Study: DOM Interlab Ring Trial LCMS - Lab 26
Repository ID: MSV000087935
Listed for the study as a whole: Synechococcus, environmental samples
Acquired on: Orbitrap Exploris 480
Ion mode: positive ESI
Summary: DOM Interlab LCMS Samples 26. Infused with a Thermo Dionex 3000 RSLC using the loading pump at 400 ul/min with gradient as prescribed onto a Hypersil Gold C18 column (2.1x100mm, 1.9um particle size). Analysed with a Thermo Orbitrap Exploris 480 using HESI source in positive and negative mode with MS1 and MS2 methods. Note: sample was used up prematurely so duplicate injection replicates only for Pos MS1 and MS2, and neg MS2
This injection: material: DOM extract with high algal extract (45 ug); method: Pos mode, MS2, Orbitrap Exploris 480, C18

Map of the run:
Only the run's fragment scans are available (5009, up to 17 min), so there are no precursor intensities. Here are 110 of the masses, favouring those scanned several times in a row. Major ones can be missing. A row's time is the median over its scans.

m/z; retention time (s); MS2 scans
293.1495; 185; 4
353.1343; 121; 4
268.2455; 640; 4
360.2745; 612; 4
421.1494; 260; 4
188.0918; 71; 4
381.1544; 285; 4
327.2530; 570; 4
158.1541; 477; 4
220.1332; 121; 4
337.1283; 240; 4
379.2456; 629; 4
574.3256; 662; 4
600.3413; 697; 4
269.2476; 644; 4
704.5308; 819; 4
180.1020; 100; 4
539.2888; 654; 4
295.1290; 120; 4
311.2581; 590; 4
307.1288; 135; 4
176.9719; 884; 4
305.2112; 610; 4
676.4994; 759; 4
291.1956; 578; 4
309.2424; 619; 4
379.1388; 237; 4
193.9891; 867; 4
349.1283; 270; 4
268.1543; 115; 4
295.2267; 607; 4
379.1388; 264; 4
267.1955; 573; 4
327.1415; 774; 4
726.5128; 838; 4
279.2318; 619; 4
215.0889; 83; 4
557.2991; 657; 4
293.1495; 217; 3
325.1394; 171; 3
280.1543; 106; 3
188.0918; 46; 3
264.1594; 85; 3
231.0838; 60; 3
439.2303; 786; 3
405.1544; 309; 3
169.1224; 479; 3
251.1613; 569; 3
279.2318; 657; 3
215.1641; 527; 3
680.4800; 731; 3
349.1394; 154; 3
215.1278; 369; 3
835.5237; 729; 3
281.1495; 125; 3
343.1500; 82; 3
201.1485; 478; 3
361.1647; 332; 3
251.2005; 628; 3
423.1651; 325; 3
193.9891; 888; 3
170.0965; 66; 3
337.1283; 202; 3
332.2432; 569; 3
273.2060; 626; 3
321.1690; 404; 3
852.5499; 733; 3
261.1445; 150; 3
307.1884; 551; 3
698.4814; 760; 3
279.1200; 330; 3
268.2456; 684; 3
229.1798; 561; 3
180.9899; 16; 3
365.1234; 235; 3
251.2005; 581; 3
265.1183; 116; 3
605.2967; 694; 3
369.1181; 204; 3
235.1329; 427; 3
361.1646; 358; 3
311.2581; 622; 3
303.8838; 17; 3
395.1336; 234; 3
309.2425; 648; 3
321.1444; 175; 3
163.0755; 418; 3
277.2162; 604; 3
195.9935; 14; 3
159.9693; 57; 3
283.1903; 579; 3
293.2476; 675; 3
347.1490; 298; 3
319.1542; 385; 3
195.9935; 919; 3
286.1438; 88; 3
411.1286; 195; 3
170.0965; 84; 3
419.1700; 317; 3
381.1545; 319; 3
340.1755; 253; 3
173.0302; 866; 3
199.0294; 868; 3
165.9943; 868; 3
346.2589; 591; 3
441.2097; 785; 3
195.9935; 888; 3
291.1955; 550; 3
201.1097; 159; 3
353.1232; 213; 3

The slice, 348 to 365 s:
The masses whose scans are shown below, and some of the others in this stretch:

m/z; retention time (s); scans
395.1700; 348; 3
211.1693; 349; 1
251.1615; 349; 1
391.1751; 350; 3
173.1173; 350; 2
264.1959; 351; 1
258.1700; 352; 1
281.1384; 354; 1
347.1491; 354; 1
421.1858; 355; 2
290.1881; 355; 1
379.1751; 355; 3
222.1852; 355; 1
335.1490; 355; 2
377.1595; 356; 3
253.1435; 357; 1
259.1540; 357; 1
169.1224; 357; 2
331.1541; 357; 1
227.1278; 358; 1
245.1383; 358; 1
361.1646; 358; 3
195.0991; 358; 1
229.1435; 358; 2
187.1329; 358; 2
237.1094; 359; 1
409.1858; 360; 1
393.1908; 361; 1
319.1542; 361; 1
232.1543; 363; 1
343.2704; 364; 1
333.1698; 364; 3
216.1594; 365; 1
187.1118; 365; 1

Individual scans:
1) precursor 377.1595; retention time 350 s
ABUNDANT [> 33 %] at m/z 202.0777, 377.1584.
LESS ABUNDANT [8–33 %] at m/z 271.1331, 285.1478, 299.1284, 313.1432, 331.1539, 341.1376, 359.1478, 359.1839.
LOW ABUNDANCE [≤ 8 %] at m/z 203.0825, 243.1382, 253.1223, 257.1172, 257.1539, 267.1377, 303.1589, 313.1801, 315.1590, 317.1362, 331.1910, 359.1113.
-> Ion formula C20H25O7+; adduct and structure open.
Assigned peaks:
- 377.1584 precursor
- 359.1478 C20H23O6+ loss of H2O
- 341.1376 C20H21O5+ loss of 2 H2O
- 331.1539 C19H23O5+ loss of CH2O2
- 315.1590 C19H23O4+ loss of CH2O3
- 313.1432 C19H21O4+ loss of CH2O2 + H2O
- 303.1589 C18H23O4+ loss of C2H2O3
- 299.1284 C18H19O4+ loss of C2H6O3
- 285.1478 C18H21O3+ loss of C2H4O4
- 271.1331 C17H19O3+
- 267.1377 C18H19O2+
- 257.1539 C17H21O2+
- 257.1172 C16H17O3+
- 253.1223 C17H17O2+
- 243.1382 C16H19O2+

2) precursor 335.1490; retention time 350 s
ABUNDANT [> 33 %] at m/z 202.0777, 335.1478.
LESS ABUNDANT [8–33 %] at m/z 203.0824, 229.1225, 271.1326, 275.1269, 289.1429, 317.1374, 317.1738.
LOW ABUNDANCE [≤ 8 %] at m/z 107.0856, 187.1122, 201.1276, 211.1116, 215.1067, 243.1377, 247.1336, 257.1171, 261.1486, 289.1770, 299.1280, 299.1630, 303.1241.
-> Ion formula C18H23O6+; adduct and structure open.
Assigned peaks:
- 335.1478 precursor
- 317.1374 C18H21O5+ loss of H2O
- 299.1280 C18H19O4+ loss of 2 H2O
- 289.1429 C17H21O4+ loss of CH2O2
- 275.1269 C16H19O4+ loss of C2H4O2
- 271.1326 C17H19O3+ loss of CH2O2 + H2O
- 261.1486 C16H21O3+ loss of C2H2O3
- 257.1171 C16H17O3+ loss of C2H6O3
- 247.1336 C15H19O3+ loss of C3H4O3
- 243.1377 C16H19O2+ loss of C2H4O4
- 229.1225 C15H17O2+
- 215.1067 C14H15O2+
- 211.1116 C15H15O+
- 201.1276 C14H17O+
- 187.1122 C13H15O+
- 107.0856 C8H11+

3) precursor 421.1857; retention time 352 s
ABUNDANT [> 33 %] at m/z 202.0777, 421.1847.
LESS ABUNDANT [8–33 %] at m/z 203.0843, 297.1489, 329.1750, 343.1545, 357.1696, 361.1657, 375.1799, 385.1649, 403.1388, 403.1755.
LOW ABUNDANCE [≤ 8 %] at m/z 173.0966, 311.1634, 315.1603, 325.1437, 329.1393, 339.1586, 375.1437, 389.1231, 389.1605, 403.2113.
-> C22H29O8+; most likely C22H28O8 as [M+H]+. No structure assigned.
Assigned peaks:
- 421.1847 precursor
- 403.1755 C22H27O7+ loss of H2O
- 389.1605 C21H25O7+ loss of CH4O
- 385.1649 C22H25O6+ loss of 2 H2O
- 375.1799 C21H27O6+ loss of CH2O2
- 375.1437 C20H23O7+ loss of C2H6O
- 357.1696 C21H25O5+ loss of CH2O2 + H2O
- 343.1545 C20H23O5+ loss of C2H6O3
- 339.1586 C21H23O4+
- 329.1750 C20H25O4+ loss of C2H4O4
- 329.1393 C19H21O5+ loss of C3H8O3
- 325.1437 C20H21O4+
- 311.1634 C20H23O3+
- 297.1489 C19H21O3+
- 173.0966 C12H13O+

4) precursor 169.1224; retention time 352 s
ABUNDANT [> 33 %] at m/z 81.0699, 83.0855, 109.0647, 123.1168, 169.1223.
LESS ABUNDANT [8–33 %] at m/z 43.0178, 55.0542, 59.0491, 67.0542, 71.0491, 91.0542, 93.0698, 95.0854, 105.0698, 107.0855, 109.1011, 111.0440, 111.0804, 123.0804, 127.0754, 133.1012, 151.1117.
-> Ion formula C10H17O2+; adduct and structure open.
Assigned peaks:
- 169.1223 precursor
- 151.1117 C10H15O+ loss of H2O
- 133.1012 C10H13+ loss of 2 H2O
- 127.0754 C7H11O2+ loss of C3H6
- 123.1168 C9H15+ loss of CH2O2
- 111.0804 C7H11O+ loss of C3H6O
- 111.0440 C6H7O2+ loss of C4H10
- 109.1011 C8H13+ loss of C2H4O2
- 109.0647 C7H9O+ loss of C3H8O
- 107.0855 C8H11+ loss of C2H6O2
- 105.0698 C8H9+
- 95.0854 C7H11+ loss of C3H6O2
- 93.0698 C7H9+ loss of C3H8O2
- 91.0542 C7H7+
- 83.0855 C6H11+ loss of C4H6O2
- 81.0699 C6H9+ loss of C4H8O2
- 71.0491 C4H7O+ loss of C6H10O
- 67.0542 C5H7+
- 59.0491 C3H7O+
- 55.0542 C4H7+
- 43.0178 C2H3O+

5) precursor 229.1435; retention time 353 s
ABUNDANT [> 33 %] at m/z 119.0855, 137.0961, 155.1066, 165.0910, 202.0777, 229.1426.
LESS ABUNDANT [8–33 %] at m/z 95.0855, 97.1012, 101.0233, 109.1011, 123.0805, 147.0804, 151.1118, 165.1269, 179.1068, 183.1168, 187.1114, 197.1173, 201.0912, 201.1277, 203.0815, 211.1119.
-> C12H21O4+; most likely C12H20O4 as [M+H]+. No structure assigned.
Assigned peaks:
- 229.1426 precursor
- 197.1173 C11H17O3+ loss of CH4O
- 179.1068 C11H15O2+
- 165.1269 C11H17O+ loss of CH2O2 + H2O
- 165.0910 C10H13O2+
- 155.1066 C9H15O2+ loss of C3H6O2
- 151.1118 C10H15O+ loss of C2H6O3
- 147.0804 C10H11O+
- 137.0961 C9H13O+ loss of C3H8O3
- 119.0855 C9H11+
- 109.1011 C8H13+
- 101.0233 C4H5O3+
- 97.1012 C7H13+
- 95.0855 C7H11+

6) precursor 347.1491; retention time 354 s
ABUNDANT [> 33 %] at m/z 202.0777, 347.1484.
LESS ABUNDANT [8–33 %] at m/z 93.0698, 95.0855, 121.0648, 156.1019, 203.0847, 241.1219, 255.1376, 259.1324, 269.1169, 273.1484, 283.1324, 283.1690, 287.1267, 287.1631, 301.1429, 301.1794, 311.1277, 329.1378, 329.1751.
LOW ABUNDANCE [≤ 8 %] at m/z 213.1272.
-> Ion formula C19H23O6+; adduct and structure open.
Assigned peaks:
- 347.1484 precursor
- 329.1378 C19H21O5+ loss of H2O
- 311.1277 C19H19O4+ loss of 2 H2O
- 301.1429 C18H21O4+ loss of CH2O2
- 283.1324 C18H19O3+ loss of CH2O2 + H2O
- 273.1484 C17H21O3+ loss of C2H2O3
- 269.1169 C17H17O3+ loss of C2H6O3
- 259.1324 C16H19O3+ loss of C3H4O3
- 255.1376 C17H19O2+ loss of C2H4O4
- 241.1219 C16H17O2+
- 213.1272 C15H17O+
- 121.0648 C8H9O+
- 95.0855 C7H11+
- 93.0698 C7H9+

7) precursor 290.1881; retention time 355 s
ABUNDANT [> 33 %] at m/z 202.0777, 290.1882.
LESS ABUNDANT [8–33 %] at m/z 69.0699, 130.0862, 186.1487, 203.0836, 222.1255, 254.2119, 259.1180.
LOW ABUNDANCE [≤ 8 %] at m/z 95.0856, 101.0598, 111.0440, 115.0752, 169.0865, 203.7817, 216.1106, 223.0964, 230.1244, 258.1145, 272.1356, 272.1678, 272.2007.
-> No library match. No formula scored well. Losses from the precursor: C5H8 to 222.1255. Small ions: 130.0862 C6H12NO2+, 111.0440 C6H7O2+, 101.0598 C5H9O2+, 69.0699 C5H9+.

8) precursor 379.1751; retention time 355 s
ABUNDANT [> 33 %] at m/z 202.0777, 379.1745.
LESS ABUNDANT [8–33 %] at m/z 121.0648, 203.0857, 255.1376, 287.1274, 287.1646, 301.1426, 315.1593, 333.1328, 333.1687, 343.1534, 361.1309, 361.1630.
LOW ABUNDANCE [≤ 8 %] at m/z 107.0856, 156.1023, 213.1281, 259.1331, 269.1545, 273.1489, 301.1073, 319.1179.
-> C20H27O7+; most likely C20H26O7 as [M+H]+. No structure assigned.
Structure candidates for C20H26O7 [M+H]+, most likely first:
- 0.08 Chaparrinone, CC1=CC(=O)C(O)C2(C)C1CC1OC(=O)CC3C(C)C(O)C4(O)OCC13C42
- 0.04 COC1=C(C)C2(O)CC(=O)OC3CC4CCC(O)C(=O)C4(C)C(C1=O)C32C
- 0.88 none of these
Assigned peaks:
- 379.1745 precursor
- 343.1534 C20H23O5+ loss of 2 H2O
- 333.1687 C19H25O5+ loss of CH2O2
- 333.1328 C18H21O6+ loss of C2H6O
- 319.1179 C17H19O6+ loss of C3H8O
- 315.1593 C19H23O4+ loss of CH2O2 + H2O
- 301.1426 C18H21O4+ loss of C2H6O3
- 301.1073 C17H17O5+
- 287.1646 C18H23O3+ loss of C2H4O4
- 287.1274 C17H19O4+ loss of C3H8O3
- 273.1489 C17H21O3+
- 269.1545 C18H21O2+
- 259.1331 C16H19O3+
- 255.1376 C17H19O2+
- 213.1281 C15H17O+
- 121.0648 C8H9O+
- 107.0856 C8H11+

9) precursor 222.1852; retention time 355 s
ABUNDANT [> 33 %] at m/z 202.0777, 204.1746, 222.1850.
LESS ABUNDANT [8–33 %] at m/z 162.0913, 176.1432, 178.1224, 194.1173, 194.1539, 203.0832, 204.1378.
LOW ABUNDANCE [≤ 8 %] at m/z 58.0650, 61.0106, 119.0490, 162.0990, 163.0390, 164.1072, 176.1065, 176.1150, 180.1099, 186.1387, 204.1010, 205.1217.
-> Best ion formula, uncertain: C14H24NO+.
Assigned peaks:
- 222.1850 precursor
- 204.1746 C14H22N+ loss of H2O
- 194.1539 C12H20NO+ loss of C2H4
- 178.1224 C11H16NO+ loss of C3H8
- 176.1432 C12H18N+ loss of C2H6O
- 164.1072 C10H14NO+ loss of C4H10
- 119.0490 C8H7O+
- 58.0650 C3H8N+

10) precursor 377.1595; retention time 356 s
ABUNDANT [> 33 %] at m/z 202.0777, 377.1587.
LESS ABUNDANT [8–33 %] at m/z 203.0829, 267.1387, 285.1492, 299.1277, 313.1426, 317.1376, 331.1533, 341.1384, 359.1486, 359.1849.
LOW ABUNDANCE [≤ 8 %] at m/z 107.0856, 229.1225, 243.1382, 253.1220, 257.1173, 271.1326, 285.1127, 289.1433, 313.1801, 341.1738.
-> Best ion formula, uncertain: C20H25O7+. This ion alone may not settle the call.
Assigned peaks:
- 377.1587 precursor
- 359.1486 C20H23O6+ loss of H2O
- 341.1384 C20H21O5+ loss of 2 H2O
- 331.1533 C19H23O5+ loss of CH2O2
- 317.1376 C18H21O5+ loss of C2H4O2
- 313.1426 C19H21O4+ loss of CH2O2 + H2O
- 299.1277 C18H19O4+ loss of C2H6O3
- 289.1433 C17H21O4+ loss of C3H4O3
- 285.1492 C18H21O3+ loss of C2H4O4
- 285.1127 C17H17O4+ loss of C3H8O3
- 271.1326 C17H19O3+
- 267.1387 C18H19O2+
- 257.1173 C16H17O3+
- 253.1220 C17H17O2+
- 243.1382 C16H19O2+
- 229.1225 C15H17O2+
- 107.0856 C8H11+

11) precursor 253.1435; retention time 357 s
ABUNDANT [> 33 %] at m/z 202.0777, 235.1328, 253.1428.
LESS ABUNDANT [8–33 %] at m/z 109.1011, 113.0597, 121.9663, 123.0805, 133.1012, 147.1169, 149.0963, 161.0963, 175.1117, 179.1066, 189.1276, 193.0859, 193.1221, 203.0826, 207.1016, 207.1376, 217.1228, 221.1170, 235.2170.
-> Best ion formula, uncertain: C14H21O4+. This spectrum alone may not be enough to confirm it.
Structure candidates for C14H20O4 [M+H]+, most likely first:
- 0.08 CCC(C=C(C)c1cc(OC)c(C)c(=O)o1)CO
- 0.03 CC=C(C)C(O)C(C)c1cc(OC)c(C)c(=O)o1
- 0.89 none of these
Assigned peaks:
- 253.1428 precursor
- 235.1328 C14H19O3+ loss of H2O
- 221.1170 C13H17O3+ loss of CH4O
- 217.1228 C14H17O2+ loss of 2 H2O
- 207.1376 C13H19O2+ loss of CH2O2
- 207.1016 C12H15O3+ loss of C2H6O
- 193.1221 C12H17O2+ loss of C2H4O2
- 193.0859 C11H13O3+ loss of C3H8O
- 189.1276 C13H17O+ loss of CH2O2 + H2O
- 179.1066 C11H15O2+ loss of C3H6O2
- 175.1117 C12H15O+ loss of C2H6O3
- 161.0963 C11H13O+ loss of C3H8O3
- 149.0963 C10H13O+
- 147.1169 C11H15+
- 133.1012 C10H13+
- 113.0597 C6H9O2+
- 109.1011 C8H13+

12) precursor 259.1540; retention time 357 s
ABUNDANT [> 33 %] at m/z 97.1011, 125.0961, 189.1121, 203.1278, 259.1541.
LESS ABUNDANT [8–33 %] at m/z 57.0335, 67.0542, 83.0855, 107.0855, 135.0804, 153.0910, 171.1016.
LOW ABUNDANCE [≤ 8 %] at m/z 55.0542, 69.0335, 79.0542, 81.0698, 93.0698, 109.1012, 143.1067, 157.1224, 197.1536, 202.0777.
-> C13H23O5+; most likely C13H22O5 as [M+H]+. No structure assigned.
Structure candidates for C13H22O5 [M+H]+, most likely first:
- 0.05 COC(=O)CCCCCCCC(=O)OCC1CO1 (in silico)
- 0.04 9-[(3-methyloxiran-2-yl)methoxy]-9-oxononanoic acid, CC1OC1COC(=O)CCCCCCCC(=O)O
- 0.03 10-(oxiran-2-ylmethoxy)-10-oxodecanoic acid, O=C(O)CCCCCCCCC(=O)OCC1CO1
- 0.88 none of these
Assigned peaks:
- 259.1541 precursor
- 203.1278 C10H19O4+ loss of C3H4O
- 197.1536 C12H21O2+ loss of CH2O3
- 189.1121 C9H17O4+ loss of C4H6O
- 171.1016 C9H15O3+ loss of C4H8O2
- 157.1224 C9H17O2+
- 153.0910 C9H13O2+
- 135.0804 C9H11O+
- 125.0961 C8H13O+
- 109.1012 C8H13+
- 107.0855 C8H11+
- 97.1011 C7H13+
- 93.0698 C7H9+
- 83.0855 C6H11+
- 81.0698 C6H9+
- 69.0335 C4H5O+
- 67.0542 C5H7+
- 57.0335 C3H5O+
- 55.0542 C4H7+

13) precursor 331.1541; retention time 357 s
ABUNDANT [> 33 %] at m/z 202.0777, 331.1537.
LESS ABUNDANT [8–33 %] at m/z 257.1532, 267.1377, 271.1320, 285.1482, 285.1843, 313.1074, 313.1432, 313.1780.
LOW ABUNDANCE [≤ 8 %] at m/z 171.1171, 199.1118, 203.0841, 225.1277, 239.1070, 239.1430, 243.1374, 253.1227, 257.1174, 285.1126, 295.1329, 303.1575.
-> Ion formula C19H23O5+; adduct and structure open.
Assigned peaks:
- 331.1537 precursor
- 313.1432 C19H21O4+ loss of H2O
- 295.1329 C19H19O3+ loss of 2 H2O
- 285.1482 C18H21O3+ loss of CH2O2
- 285.1126 C17H17O4+ loss of C2H6O
- 271.1320 C17H19O3+ loss of C2H4O2
- 267.1377 C18H19O2+ loss of CH2O2 + H2O
- 257.1532 C17H21O2+ loss of C2H2O3
- 257.1174 C16H17O3+ loss of C3H6O2
- 253.1227 C17H17O2+ loss of C2H6O3
- 243.1374 C16H19O2+ loss of C3H4O3
- 239.1430 C17H19O+ loss of C2H4O4
- 239.1070 C16H15O2+ loss of C3H8O3
- 225.1277 C16H17O+
- 199.1118 C14H15O+
- 171.1171 C13H15+

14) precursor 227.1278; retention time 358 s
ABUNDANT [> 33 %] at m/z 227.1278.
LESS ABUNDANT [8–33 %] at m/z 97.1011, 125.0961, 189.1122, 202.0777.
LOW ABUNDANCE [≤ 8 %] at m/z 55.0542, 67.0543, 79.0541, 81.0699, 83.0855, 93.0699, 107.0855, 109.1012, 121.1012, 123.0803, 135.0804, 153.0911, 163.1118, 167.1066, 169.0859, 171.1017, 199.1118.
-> Ion formula C12H19O4+; adduct and structure open.
Assigned peaks:
- 227.1278 precursor
- 189.1122 C9H17O4+ loss of C3H2
- 171.1017 C9H15O3+ loss of C3H4O
- 169.0859 C9H13O3+ loss of C3H6O
- 167.1066 C10H15O2+ loss of C2H4O2
- 163.1118 C11H15O+ loss of CH2O2 + H2O
- 153.0911 C9H13O2+ loss of C3H6O2
- 135.0804 C9H11O+ loss of C3H8O3
- 125.0961 C8H13O+
- 109.1012 C8H13+
- 107.0855 C8H11+
- 97.1011 C7H13+
- 93.0699 C7H9+
- 83.0855 C6H11+
- 81.0699 C6H9+
- 79.0541 C6H7+
- 67.0543 C5H7+
- 55.0542 C4H7+

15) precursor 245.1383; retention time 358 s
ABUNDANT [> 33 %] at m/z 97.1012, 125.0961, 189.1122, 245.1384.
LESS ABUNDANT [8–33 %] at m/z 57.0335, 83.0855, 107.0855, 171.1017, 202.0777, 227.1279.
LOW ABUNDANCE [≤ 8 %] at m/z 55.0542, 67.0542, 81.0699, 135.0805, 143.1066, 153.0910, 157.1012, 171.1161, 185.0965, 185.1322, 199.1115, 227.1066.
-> Ion formula C12H21O5+; adduct and structure open.
Assigned peaks:
- 245.1384 precursor
- 227.1279 C12H19O4+ loss of H2O
- 189.1122 C9H17O4+ loss of C3H4O
- 171.1017 C9H15O3+ loss of C3H6O2
- 153.0910 C9H13O2+ loss of C3H8O3
- 143.1066 C8H15O2+
- 135.0805 C9H11O+
- 125.0961 C8H13O+
- 107.0855 C8H11+
- 97.1012 C7H13+
- 83.0855 C6H11+
- 81.0699 C6H9+
- 67.0542 C5H7+
- 57.0335 C3H5O+
- 55.0542 C4H7+

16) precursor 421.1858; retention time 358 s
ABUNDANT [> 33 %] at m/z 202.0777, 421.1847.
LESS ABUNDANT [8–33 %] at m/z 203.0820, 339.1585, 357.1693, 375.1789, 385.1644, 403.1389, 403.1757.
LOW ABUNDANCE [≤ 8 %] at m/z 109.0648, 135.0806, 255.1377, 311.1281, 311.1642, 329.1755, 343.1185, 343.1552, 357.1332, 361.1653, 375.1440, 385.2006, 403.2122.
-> C22H29O8+; most likely C22H28O8 as [M+H]+. No structure assigned.
Assigned peaks:
- 421.1847 precursor
- 403.1757 C22H27O7+ loss of H2O
- 385.1644 C22H25O6+ loss of 2 H2O
- 375.1440 C20H23O7+ loss of C2H6O
- 361.1653 C20H25O6+ loss of C2H4O2
- 357.1693 C21H25O5+ loss of CH2O2 + H2O
- 357.1332 C20H21O6+
- 343.1185 C19H19O6+
- 339.1585 C21H23O4+
- 329.1755 C20H25O4+ loss of C2H4O4
- 311.1642 C20H23O3+
- 311.1281 C19H19O4+
- 255.1377 C17H19O2+
- 135.0806 C9H11O+
- 109.0648 C7H9O+

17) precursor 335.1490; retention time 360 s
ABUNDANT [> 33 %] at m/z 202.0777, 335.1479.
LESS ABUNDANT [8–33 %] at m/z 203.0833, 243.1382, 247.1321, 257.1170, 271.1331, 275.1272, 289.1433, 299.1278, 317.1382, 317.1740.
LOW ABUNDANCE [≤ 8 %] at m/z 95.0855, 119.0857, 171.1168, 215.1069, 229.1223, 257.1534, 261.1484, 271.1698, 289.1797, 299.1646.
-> Ion formula C18H23O6+; adduct and structure open. May be an in-source fragment.
Assigned peaks:
- 335.1479 precursor
- 317.1382 C18H21O5+ loss of H2O
- 299.1278 C18H19O4+ loss of 2 H2O
- 289.1433 C17H21O4+ loss of CH2O2
- 275.1272 C16H19O4+ loss of C2H4O2
- 271.1331 C17H19O3+ loss of CH2O2 + H2O
- 261.1484 C16H21O3+ loss of C2H2O3
- 257.1534 C17H21O2+ loss of CH2O4
- 257.1170 C16H17O3+ loss of C2H6O3
- 247.1321 C15H19O3+ loss of C3H4O3
- 243.1382 C16H19O2+ loss of C2H4O4
- 229.1223 C15H17O2+
- 215.1069 C14H15O2+
- 171.1168 C13H15+
- 119.0857 C9H11+
- 95.0855 C7H11+

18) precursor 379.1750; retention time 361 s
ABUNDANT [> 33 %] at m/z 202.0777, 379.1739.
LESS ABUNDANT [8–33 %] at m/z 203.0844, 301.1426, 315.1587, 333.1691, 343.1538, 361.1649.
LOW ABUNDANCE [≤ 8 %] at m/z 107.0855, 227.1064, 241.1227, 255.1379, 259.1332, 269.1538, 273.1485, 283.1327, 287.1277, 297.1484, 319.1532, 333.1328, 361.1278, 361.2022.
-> C20H27O7+; most likely C20H26O7 as [M+H]+. No structure assigned.
Assigned peaks:
- 379.1739 precursor
- 361.1649 C20H25O6+ loss of H2O
- 343.1538 C20H23O5+ loss of 2 H2O
- 333.1691 C19H25O5+ loss of CH2O2
- 333.1328 C18H21O6+ loss of C2H6O
- 319.1532 C18H23O5+ loss of C2H4O2
- 315.1587 C19H23O4+ loss of CH2O2 + H2O
- 301.1426 C18H21O4+ loss of C2H6O3
- 297.1484 C19H21O3+
- 287.1277 C17H19O4+ loss of C3H8O3
- 283.1327 C18H19O3+
- 273.1485 C17H21O3+
- 269.1538 C18H21O2+
- 259.1332 C16H19O3+
- 255.1379 C17H19O2+
- 241.1227 C16H17O2+
- 227.1064 C15H15O2+
- 107.0855 C8H11+

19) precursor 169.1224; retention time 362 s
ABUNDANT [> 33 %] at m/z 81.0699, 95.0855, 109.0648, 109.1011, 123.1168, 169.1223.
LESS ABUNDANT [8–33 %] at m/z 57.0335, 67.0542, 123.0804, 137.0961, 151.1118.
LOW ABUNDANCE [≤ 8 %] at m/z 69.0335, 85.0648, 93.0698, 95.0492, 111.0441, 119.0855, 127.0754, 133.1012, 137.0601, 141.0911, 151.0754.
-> Ion formula C10H17O2+; adduct and structure open.
Assigned peaks:
- 169.1223 precursor
- 151.1118 C10H15O+ loss of H2O
- 141.0911 C8H13O2+ loss of C2H4
- 137.0961 C9H13O+ loss of CH4O
- 133.1012 C10H13+ loss of 2 H2O
- 127.0754 C7H11O2+ loss of C3H6
- 123.1168 C9H15+ loss of CH2O2
- 119.0855 C9H11+
- 111.0441 C6H7O2+ loss of C4H10
- 109.1011 C8H13+ loss of C2H4O2
- 109.0648 C7H9O+ loss of C3H8O
- 95.0855 C7H11+ loss of C3H6O2
- 93.0698 C7H9+ loss of C3H8O2
- 81.0699 C6H9+ loss of C4H8O2
- 69.0335 C4H5O+
- 67.0542 C5H7+
- 57.0335 C3H5O+

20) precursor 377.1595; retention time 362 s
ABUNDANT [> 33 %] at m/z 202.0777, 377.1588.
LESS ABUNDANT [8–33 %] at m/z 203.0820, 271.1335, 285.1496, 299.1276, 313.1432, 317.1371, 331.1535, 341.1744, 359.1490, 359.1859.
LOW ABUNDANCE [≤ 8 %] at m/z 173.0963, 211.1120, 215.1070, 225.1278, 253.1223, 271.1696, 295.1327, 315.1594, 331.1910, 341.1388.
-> Ion formula C20H25O7+; adduct and structure open.
Assigned peaks:
- 377.1588 precursor
- 359.1490 C20H23O6+ loss of H2O
- 341.1388 C20H21O5+ loss of 2 H2O
- 331.1535 C19H23O5+ loss of CH2O2
- 315.1594 C19H23O4+ loss of CH2O3
- 313.1432 C19H21O4+ loss of CH2O2 + H2O
- 299.1276 C18H19O4+ loss of C2H6O3
- 295.1327 C19H19O3+
- 271.1696 C18H23O2+
- 271.1335 C17H19O3+
- 253.1223 C17H17O2+
- 225.1278 C16H17O+
- 215.1070 C14H15O2+
- 211.1120 C15H15O+
- 173.0963 C12H13O+

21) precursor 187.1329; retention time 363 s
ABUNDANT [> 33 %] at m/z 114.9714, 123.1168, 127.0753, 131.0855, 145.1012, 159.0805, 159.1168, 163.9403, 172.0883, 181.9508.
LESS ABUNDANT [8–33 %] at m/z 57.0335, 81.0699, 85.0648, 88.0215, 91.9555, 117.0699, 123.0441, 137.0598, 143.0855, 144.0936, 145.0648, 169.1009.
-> Best ion formula, uncertain: C10H19O3+. This scan alone may not settle the call.

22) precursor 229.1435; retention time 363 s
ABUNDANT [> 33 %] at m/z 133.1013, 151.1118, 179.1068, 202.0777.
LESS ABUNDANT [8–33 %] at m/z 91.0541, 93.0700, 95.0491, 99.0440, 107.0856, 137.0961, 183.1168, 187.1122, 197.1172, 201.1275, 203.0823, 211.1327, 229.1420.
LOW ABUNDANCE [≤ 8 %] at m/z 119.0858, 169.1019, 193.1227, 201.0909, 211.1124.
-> C12H21O4+; most likely C12H20O4 as [M+H]+. No structure assigned.
Assigned peaks:
- 229.1420 precursor
- 211.1327 C12H19O3+ loss of H2O
- 197.1172 C11H17O3+ loss of CH4O
- 193.1227 C12H17O2+ loss of 2 H2O
- 179.1068 C11H15O2+
- 151.1118 C10H15O+ loss of C2H6O3
- 137.0961 C9H13O+ loss of C3H8O3
- 133.1013 C10H13+
- 119.0858 C9H11+
- 107.0856 C8H11+
- 99.0440 C5H7O2+
- 95.0491 C6H7O+
- 93.0700 C7H9+
- 91.0541 C7H7+

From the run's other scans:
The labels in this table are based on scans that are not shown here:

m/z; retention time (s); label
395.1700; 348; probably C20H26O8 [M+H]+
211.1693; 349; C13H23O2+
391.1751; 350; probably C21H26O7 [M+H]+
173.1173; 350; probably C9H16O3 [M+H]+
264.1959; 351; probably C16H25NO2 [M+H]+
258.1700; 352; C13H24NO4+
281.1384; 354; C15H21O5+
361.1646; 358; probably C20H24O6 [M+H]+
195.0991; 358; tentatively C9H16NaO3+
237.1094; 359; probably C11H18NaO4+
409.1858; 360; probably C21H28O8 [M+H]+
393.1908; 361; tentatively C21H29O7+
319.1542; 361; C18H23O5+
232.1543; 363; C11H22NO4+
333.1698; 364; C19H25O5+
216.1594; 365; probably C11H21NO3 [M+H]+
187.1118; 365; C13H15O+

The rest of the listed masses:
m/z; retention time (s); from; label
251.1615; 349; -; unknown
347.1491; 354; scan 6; C19H23O6+
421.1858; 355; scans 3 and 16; probably C22H28O8 [M+H]+
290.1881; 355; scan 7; unknown
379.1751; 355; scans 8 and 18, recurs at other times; probably C20H26O7 [M+H]+ (perhaps background, or a peak's tail)
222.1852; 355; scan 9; tentatively C14H24NO+
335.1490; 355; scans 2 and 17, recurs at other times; C18H23O6+ (perhaps background, or a peak's tail)
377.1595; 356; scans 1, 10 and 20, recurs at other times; C20H25O7+ (perhaps background, or a peak's tail)
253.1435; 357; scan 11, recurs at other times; tentatively C14H21O4+ (perhaps background, or a peak's tail)
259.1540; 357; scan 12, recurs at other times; probably C13H22O5 [M+H]+ (perhaps background, or a peak's tail)
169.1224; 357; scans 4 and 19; C10H17O2+
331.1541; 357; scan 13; C19H23O5+
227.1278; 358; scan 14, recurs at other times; C12H19O4+ (perhaps background, or a peak's tail)
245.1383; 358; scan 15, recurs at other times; C12H21O5+ (perhaps background, or a peak's tail)
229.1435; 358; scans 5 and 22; probably C12H20O4 [M+H]+
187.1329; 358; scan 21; tentatively C10H19O3+
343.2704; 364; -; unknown